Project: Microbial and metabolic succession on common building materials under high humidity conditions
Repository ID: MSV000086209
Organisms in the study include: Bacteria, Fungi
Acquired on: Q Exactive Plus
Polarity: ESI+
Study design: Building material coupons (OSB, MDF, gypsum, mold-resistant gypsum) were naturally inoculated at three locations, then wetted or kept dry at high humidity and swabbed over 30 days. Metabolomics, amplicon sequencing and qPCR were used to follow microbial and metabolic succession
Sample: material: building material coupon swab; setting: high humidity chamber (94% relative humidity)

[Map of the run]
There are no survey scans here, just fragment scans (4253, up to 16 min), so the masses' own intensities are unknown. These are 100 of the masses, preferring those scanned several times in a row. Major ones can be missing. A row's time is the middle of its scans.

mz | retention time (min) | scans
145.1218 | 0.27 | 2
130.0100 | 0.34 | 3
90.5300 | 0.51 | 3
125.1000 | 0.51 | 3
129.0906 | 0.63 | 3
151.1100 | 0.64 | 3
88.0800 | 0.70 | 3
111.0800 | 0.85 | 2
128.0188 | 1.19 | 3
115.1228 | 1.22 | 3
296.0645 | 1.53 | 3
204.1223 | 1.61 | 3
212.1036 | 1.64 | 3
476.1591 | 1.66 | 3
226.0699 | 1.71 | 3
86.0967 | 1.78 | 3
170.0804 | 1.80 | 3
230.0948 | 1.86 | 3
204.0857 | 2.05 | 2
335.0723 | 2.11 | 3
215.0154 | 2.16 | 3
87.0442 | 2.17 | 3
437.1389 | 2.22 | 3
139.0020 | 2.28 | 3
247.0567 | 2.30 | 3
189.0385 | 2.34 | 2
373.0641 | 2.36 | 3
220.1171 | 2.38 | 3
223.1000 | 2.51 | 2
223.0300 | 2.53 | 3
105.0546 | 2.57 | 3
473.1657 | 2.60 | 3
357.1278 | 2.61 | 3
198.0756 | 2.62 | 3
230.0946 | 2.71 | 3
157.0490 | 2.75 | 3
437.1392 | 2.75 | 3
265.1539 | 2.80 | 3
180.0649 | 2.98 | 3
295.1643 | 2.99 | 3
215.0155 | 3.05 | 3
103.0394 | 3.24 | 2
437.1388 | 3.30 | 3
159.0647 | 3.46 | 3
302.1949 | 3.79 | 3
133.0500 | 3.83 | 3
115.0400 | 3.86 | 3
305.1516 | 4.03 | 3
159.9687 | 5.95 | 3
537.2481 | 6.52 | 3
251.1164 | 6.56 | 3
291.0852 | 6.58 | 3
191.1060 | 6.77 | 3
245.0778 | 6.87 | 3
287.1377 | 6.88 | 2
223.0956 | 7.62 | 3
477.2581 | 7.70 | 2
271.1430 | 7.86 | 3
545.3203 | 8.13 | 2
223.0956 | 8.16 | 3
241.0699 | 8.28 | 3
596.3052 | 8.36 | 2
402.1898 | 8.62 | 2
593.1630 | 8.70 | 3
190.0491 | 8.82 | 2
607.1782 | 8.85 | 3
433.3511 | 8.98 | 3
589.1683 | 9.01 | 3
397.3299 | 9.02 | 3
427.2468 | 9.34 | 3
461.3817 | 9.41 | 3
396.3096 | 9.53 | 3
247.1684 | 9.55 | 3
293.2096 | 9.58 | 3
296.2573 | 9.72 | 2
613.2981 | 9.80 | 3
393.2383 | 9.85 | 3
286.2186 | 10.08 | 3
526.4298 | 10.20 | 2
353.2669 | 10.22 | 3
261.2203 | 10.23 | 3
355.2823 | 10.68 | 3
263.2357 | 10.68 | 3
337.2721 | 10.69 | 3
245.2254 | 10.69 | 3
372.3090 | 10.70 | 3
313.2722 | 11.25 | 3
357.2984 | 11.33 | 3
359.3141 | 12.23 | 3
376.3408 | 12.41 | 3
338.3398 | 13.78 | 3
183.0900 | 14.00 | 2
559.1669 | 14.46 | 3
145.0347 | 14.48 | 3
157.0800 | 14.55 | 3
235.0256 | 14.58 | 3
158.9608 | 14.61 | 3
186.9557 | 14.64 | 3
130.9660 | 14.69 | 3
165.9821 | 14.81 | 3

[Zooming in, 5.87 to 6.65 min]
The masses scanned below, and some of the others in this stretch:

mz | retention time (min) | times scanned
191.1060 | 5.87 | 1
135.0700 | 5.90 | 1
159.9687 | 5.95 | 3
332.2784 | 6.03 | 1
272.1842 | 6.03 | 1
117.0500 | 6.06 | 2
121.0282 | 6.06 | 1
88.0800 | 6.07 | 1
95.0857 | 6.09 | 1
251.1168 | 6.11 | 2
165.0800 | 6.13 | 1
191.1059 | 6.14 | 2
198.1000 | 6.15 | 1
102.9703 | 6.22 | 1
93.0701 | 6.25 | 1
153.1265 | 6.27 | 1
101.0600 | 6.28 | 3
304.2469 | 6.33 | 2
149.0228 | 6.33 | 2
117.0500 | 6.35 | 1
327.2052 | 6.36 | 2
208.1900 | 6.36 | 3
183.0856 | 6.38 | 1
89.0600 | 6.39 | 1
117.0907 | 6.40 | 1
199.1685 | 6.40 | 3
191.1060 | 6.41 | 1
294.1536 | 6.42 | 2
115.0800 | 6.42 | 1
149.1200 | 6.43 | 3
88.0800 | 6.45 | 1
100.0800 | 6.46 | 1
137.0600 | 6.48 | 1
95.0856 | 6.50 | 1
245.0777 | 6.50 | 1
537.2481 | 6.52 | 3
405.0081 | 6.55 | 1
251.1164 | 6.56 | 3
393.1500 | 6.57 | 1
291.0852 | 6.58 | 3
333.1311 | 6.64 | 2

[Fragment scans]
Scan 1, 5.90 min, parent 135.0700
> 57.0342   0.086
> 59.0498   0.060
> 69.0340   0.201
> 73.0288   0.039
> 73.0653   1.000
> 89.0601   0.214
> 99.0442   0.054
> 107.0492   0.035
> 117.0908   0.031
By mass alone: 73.0653 C4H9O+, 69.0340 C4H5O+, 59.0498 C3H7O+.

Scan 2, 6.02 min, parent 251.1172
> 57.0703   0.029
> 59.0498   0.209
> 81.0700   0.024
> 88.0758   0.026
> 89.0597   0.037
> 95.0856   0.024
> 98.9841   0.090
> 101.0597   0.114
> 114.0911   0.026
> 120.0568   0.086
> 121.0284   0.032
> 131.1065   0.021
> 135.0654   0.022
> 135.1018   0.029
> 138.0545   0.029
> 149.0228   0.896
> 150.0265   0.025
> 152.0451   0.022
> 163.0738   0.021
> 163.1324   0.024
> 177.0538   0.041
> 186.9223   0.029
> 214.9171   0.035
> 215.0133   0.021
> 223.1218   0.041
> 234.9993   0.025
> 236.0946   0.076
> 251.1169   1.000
Tentative composition C16H15N2O+. Another ion of the same compound would help confirm this.

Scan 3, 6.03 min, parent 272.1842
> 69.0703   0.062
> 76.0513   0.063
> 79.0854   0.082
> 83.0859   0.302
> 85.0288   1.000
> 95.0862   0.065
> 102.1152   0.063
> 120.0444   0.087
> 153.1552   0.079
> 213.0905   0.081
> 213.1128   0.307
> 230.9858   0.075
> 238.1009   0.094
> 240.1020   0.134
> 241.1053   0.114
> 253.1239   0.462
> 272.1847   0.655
The ion is C14H26NO4+. Confidence 0.95. Likely class: Fatty Acyls. A better scan would help confirm this.
Peak assignments:
272.1847 C14H26NO4+ (precursor)
213.1128 C11H17O4+ (loss of C3H9N)
120.0444 C7H6NO+
95.0862 C7H11+
85.0288 C4H5O2+
83.0859 C6H11+
69.0703 C5H9+

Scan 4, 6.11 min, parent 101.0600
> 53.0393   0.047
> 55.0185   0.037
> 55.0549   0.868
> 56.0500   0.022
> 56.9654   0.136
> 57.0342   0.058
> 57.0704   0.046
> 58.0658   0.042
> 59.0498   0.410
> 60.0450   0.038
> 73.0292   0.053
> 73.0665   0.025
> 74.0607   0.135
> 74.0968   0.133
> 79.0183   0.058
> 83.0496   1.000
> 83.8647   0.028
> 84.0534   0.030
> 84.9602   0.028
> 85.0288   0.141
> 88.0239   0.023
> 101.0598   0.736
Mass differences fit H2O to 83.0496, C2H2O to 59.0498, CH2O2 to 55.0549. By mass alone: 85.0288 C4H5O2+, 83.0496 C5H7O+, 59.0498 C3H7O+.

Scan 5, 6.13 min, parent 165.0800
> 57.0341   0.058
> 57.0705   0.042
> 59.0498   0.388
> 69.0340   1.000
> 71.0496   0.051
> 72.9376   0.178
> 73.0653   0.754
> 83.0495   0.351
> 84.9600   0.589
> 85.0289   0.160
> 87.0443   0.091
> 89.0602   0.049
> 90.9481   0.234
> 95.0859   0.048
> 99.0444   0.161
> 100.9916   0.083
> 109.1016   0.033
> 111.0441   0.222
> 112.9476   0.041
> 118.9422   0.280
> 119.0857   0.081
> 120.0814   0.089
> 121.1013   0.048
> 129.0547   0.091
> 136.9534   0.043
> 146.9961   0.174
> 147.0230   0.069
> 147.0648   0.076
By mass alone: 120.0814 C8H10N+, 119.0857 C9H11+, 111.0441 C6H7O2+, 99.0444 C5H7O2+, 73.0653 C4H9O+, 71.0496 C4H7O+, 57.0341 C3H5O+.

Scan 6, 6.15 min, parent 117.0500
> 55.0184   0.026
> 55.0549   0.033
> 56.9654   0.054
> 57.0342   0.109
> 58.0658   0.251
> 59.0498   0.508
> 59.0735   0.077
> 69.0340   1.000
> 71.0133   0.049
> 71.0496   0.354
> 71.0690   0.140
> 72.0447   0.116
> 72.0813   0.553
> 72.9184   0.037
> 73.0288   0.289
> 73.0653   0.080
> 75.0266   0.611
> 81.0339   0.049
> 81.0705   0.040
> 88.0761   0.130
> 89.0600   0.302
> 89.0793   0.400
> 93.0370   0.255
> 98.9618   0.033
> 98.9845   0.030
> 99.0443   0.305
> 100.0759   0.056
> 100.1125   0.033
Unassigned.

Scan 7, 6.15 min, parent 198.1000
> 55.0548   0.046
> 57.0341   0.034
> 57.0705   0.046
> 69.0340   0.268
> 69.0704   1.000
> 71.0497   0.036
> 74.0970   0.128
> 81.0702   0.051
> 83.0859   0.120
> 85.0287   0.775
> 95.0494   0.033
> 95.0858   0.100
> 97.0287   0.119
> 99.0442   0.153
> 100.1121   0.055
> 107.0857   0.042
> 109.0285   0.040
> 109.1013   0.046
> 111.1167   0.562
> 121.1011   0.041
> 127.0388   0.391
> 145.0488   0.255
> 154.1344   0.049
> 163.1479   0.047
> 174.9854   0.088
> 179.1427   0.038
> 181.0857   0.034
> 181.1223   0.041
By mass alone: 127.0388 C6H7O3+, 95.0858 C7H11+, 81.0702 C6H9+, 74.0970 C4H12N+, 69.0704 C5H9+.

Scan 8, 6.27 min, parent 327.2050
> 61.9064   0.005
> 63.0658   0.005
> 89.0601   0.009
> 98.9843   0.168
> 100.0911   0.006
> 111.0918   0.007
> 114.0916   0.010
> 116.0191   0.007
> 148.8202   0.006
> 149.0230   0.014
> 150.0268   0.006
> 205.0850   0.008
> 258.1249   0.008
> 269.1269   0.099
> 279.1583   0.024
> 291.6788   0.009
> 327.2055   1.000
By mass alone: 114.0916 C6H12NO+, 89.0601 C4H9O2+.

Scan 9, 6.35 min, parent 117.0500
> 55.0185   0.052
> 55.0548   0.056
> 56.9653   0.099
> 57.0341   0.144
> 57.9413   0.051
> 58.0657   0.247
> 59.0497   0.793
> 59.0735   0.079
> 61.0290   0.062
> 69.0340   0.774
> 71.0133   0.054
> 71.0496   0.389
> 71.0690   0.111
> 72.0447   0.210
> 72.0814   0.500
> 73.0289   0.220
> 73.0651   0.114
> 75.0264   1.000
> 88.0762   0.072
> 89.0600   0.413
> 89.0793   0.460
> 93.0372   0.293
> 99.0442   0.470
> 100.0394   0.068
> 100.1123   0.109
By mass alone: 58.0657 C3H8N+, 55.0548 C4H7+.

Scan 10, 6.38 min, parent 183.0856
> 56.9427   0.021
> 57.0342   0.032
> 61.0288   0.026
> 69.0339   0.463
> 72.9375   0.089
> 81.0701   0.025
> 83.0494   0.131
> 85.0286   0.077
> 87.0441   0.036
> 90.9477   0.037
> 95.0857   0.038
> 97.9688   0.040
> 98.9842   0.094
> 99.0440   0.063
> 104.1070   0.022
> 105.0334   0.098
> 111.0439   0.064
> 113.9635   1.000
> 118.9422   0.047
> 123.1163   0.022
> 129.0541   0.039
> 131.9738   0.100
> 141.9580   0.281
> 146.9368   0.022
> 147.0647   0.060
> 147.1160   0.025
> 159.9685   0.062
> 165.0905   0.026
The ion is C6H15O6+. Much of the strong signal is not assigned to this ion.

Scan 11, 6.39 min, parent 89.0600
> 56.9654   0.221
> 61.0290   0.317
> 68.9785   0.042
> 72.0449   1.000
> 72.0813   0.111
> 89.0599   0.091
Mass differences fit C2H4 to 61.0290. By mass alone: 61.0290 C2H5O2+.

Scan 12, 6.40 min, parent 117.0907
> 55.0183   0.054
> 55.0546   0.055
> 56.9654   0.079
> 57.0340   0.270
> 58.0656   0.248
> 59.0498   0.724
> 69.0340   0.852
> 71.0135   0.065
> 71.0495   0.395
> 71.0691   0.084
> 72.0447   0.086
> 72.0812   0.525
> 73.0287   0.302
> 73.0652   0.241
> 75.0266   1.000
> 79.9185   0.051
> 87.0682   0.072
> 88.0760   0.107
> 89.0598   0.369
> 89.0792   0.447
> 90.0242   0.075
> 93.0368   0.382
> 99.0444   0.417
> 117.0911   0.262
The ion is C6H13O2+. Confidence 0.97.
Peak assignments:
117.0911 C6H13O2+ (precursor)
89.0598 C4H9O2+ (loss of C2H4)
73.0652 C4H9O+ (loss of C2H4O)
73.0287 C3H5O2+ (loss of C3H8)
71.0495 C4H7O+ (loss of C2H6O)
69.0340 C4H5O+
59.0498 C3H7O+ (loss of C3H6O)
57.0340 C3H5O+ (loss of C3H8O)
55.0546 C4H7+ (loss of C2H6O2)
55.0183 C3H3O+

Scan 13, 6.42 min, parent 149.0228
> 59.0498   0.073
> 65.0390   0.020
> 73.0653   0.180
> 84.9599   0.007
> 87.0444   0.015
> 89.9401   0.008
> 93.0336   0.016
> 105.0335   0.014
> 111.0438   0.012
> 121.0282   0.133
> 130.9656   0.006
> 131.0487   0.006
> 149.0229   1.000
The ion is C8H5O3+. A better scan would help confirm this.

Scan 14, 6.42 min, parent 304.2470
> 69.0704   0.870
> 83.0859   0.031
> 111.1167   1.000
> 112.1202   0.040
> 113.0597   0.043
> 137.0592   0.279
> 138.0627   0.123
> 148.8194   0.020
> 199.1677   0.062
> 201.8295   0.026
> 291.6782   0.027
[M+NH4]+ of C16H30O4, probably 2,2,4-Trimethyl-1,3-pentadienol diisobutyrate, CC(C)C(=O)OCC(C)(C)C(OC(=O)C(C)C)C(C)C. Confidence 0.89. Likely class: Carboxylic acids and derivatives.
Structure candidates for C16H30O4 [M+NH4]+, most likely first:
0.89 2,2,4-Trimethyl-1,3-pentadienol diisobutyrate, CC(C)C(=O)OCC(C)(C)C(OC(=O)C(C)C)C(C)C
0.11 other
Peak assignments:
137.0592 C8H9O2+
113.0597 C6H9O2+
111.1167 C8H15+
69.0704 C5H9+

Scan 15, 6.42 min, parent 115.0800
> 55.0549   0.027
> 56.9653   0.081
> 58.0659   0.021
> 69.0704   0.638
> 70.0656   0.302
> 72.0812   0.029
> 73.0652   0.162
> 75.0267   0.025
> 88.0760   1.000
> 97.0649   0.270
No confident match or formula.

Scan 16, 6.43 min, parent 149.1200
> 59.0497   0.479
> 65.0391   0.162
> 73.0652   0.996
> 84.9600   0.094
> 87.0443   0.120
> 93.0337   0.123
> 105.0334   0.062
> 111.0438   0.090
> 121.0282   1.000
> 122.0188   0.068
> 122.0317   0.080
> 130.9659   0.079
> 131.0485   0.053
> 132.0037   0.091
No confident match or formula.

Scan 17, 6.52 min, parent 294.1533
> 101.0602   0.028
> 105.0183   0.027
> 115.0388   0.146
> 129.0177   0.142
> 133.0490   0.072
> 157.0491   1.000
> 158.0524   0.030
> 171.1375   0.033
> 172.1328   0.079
[M+NH4]+ of C12H20O7, probably Triethyl citrate, CCOC(=O)CC(O)(CC(=O)OCC)C(=O)OCC. Confidence 0.87. Likely class: Carboxylic acids and derivatives.
Structure candidates for C12H20O7 [M+NH4]+, most likely first:
0.87 Triethyl citrate, CCOC(=O)CC(O)(CC(=O)OCC)C(=O)OCC
0.13 other
Peak assignments:
172.1328 C9H18NO2+
157.0491 C7H9O4+
133.0490 C5H9O4+
129.0177 C5H5O4+
115.0388 C5H7O3+

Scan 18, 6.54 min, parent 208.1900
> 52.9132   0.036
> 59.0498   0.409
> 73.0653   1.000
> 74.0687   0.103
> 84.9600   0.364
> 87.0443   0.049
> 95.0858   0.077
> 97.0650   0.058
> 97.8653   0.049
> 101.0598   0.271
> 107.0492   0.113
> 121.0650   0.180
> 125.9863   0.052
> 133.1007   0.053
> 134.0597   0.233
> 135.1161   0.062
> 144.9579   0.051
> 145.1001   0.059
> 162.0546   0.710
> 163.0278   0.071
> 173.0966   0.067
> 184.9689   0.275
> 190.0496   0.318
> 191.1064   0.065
Likely formula C10H22O3 ([M+NH4]+, ion C10H26NO3+). Much of the strong signal is not assigned to this ion.

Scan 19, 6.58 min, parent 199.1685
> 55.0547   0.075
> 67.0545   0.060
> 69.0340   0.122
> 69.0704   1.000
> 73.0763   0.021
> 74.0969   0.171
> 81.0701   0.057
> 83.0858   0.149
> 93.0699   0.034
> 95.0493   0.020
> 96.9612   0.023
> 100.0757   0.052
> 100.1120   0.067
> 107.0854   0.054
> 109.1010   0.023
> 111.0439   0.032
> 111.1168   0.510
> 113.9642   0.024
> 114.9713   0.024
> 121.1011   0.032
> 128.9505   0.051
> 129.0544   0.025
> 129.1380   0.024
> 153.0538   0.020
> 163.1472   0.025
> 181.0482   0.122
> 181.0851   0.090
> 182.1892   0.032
Likely formula C12H22O2 ([M+H]+, ion C12H23O2+). Confidence 0.87.
Peak assignments:
111.1168 C8H15+ (loss of C4H8O2)
107.0854 C8H11+
83.0858 C6H11+
81.0701 C6H9+
69.0704 C5H9+
69.0340 C4H5O+
67.0545 C5H7+
55.0547 C4H7+

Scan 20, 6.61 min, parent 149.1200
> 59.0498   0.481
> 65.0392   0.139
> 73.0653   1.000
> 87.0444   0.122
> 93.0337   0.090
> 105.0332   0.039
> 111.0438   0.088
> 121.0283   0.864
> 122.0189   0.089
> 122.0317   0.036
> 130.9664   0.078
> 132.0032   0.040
Unassigned.

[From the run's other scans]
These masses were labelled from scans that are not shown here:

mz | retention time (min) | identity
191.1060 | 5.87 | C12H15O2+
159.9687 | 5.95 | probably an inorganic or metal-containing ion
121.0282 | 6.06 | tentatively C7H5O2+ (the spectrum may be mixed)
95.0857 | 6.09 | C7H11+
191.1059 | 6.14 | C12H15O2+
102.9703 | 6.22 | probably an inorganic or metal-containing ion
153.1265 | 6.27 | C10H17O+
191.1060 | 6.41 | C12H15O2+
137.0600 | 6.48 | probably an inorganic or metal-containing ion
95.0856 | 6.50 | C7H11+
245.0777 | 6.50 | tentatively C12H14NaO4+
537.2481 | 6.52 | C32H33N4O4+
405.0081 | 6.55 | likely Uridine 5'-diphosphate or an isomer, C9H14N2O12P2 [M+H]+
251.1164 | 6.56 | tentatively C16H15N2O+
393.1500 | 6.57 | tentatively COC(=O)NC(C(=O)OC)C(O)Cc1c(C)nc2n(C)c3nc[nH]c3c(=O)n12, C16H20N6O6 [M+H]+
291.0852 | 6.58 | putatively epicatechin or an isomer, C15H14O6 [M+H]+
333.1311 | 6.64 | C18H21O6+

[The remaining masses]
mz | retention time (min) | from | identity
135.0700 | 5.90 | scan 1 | unknown
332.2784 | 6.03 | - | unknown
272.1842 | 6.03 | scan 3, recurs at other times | probably C14H26NO4+ (perhaps background, or a peak's tail)
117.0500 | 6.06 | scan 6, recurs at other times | unknown (perhaps background, or a peak's tail)
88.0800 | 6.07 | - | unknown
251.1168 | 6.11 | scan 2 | tentatively C16H15N2O+
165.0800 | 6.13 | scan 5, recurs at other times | unknown (perhaps background, or a peak's tail)
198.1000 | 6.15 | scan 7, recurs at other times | unknown (perhaps background, or a peak's tail)
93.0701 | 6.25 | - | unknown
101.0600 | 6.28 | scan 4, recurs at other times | unknown (perhaps background, or a peak's tail)
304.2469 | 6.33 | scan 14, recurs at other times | likely 2,2,4-Trimethyl-1,3-pentadienol diisobutyrate, C16H30O4 [M+NH4]+, usually a lab contaminant (perhaps background, or a peak's tail)
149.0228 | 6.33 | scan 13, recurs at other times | probably C8H5O3+ (perhaps background, or a peak's tail)
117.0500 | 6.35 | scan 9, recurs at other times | unknown (perhaps background, or a peak's tail)
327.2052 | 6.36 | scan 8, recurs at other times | unknown (perhaps background, or a peak's tail)
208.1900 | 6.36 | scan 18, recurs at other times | probably C10H22O3 [M+NH4]+ (the spectrum may be mixed) (perhaps background, or a peak's tail)
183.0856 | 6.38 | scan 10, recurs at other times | probably C6H15O6+ (the spectrum may be mixed) (perhaps background, or a peak's tail)
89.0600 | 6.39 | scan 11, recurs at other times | unknown (perhaps background, or a peak's tail)
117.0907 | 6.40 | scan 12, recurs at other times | C6H13O2+ (perhaps background, or a peak's tail)
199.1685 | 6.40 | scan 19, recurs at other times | probably C12H22O2 [M+H]+ (perhaps background, or a peak's tail)
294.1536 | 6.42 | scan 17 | likely Triethyl citrate, C12H20O7 [M+NH4]+, usually a lab contaminant
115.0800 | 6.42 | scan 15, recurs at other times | unknown (perhaps background, or a peak's tail)
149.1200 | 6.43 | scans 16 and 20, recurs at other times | unknown (perhaps background, or a peak's tail)
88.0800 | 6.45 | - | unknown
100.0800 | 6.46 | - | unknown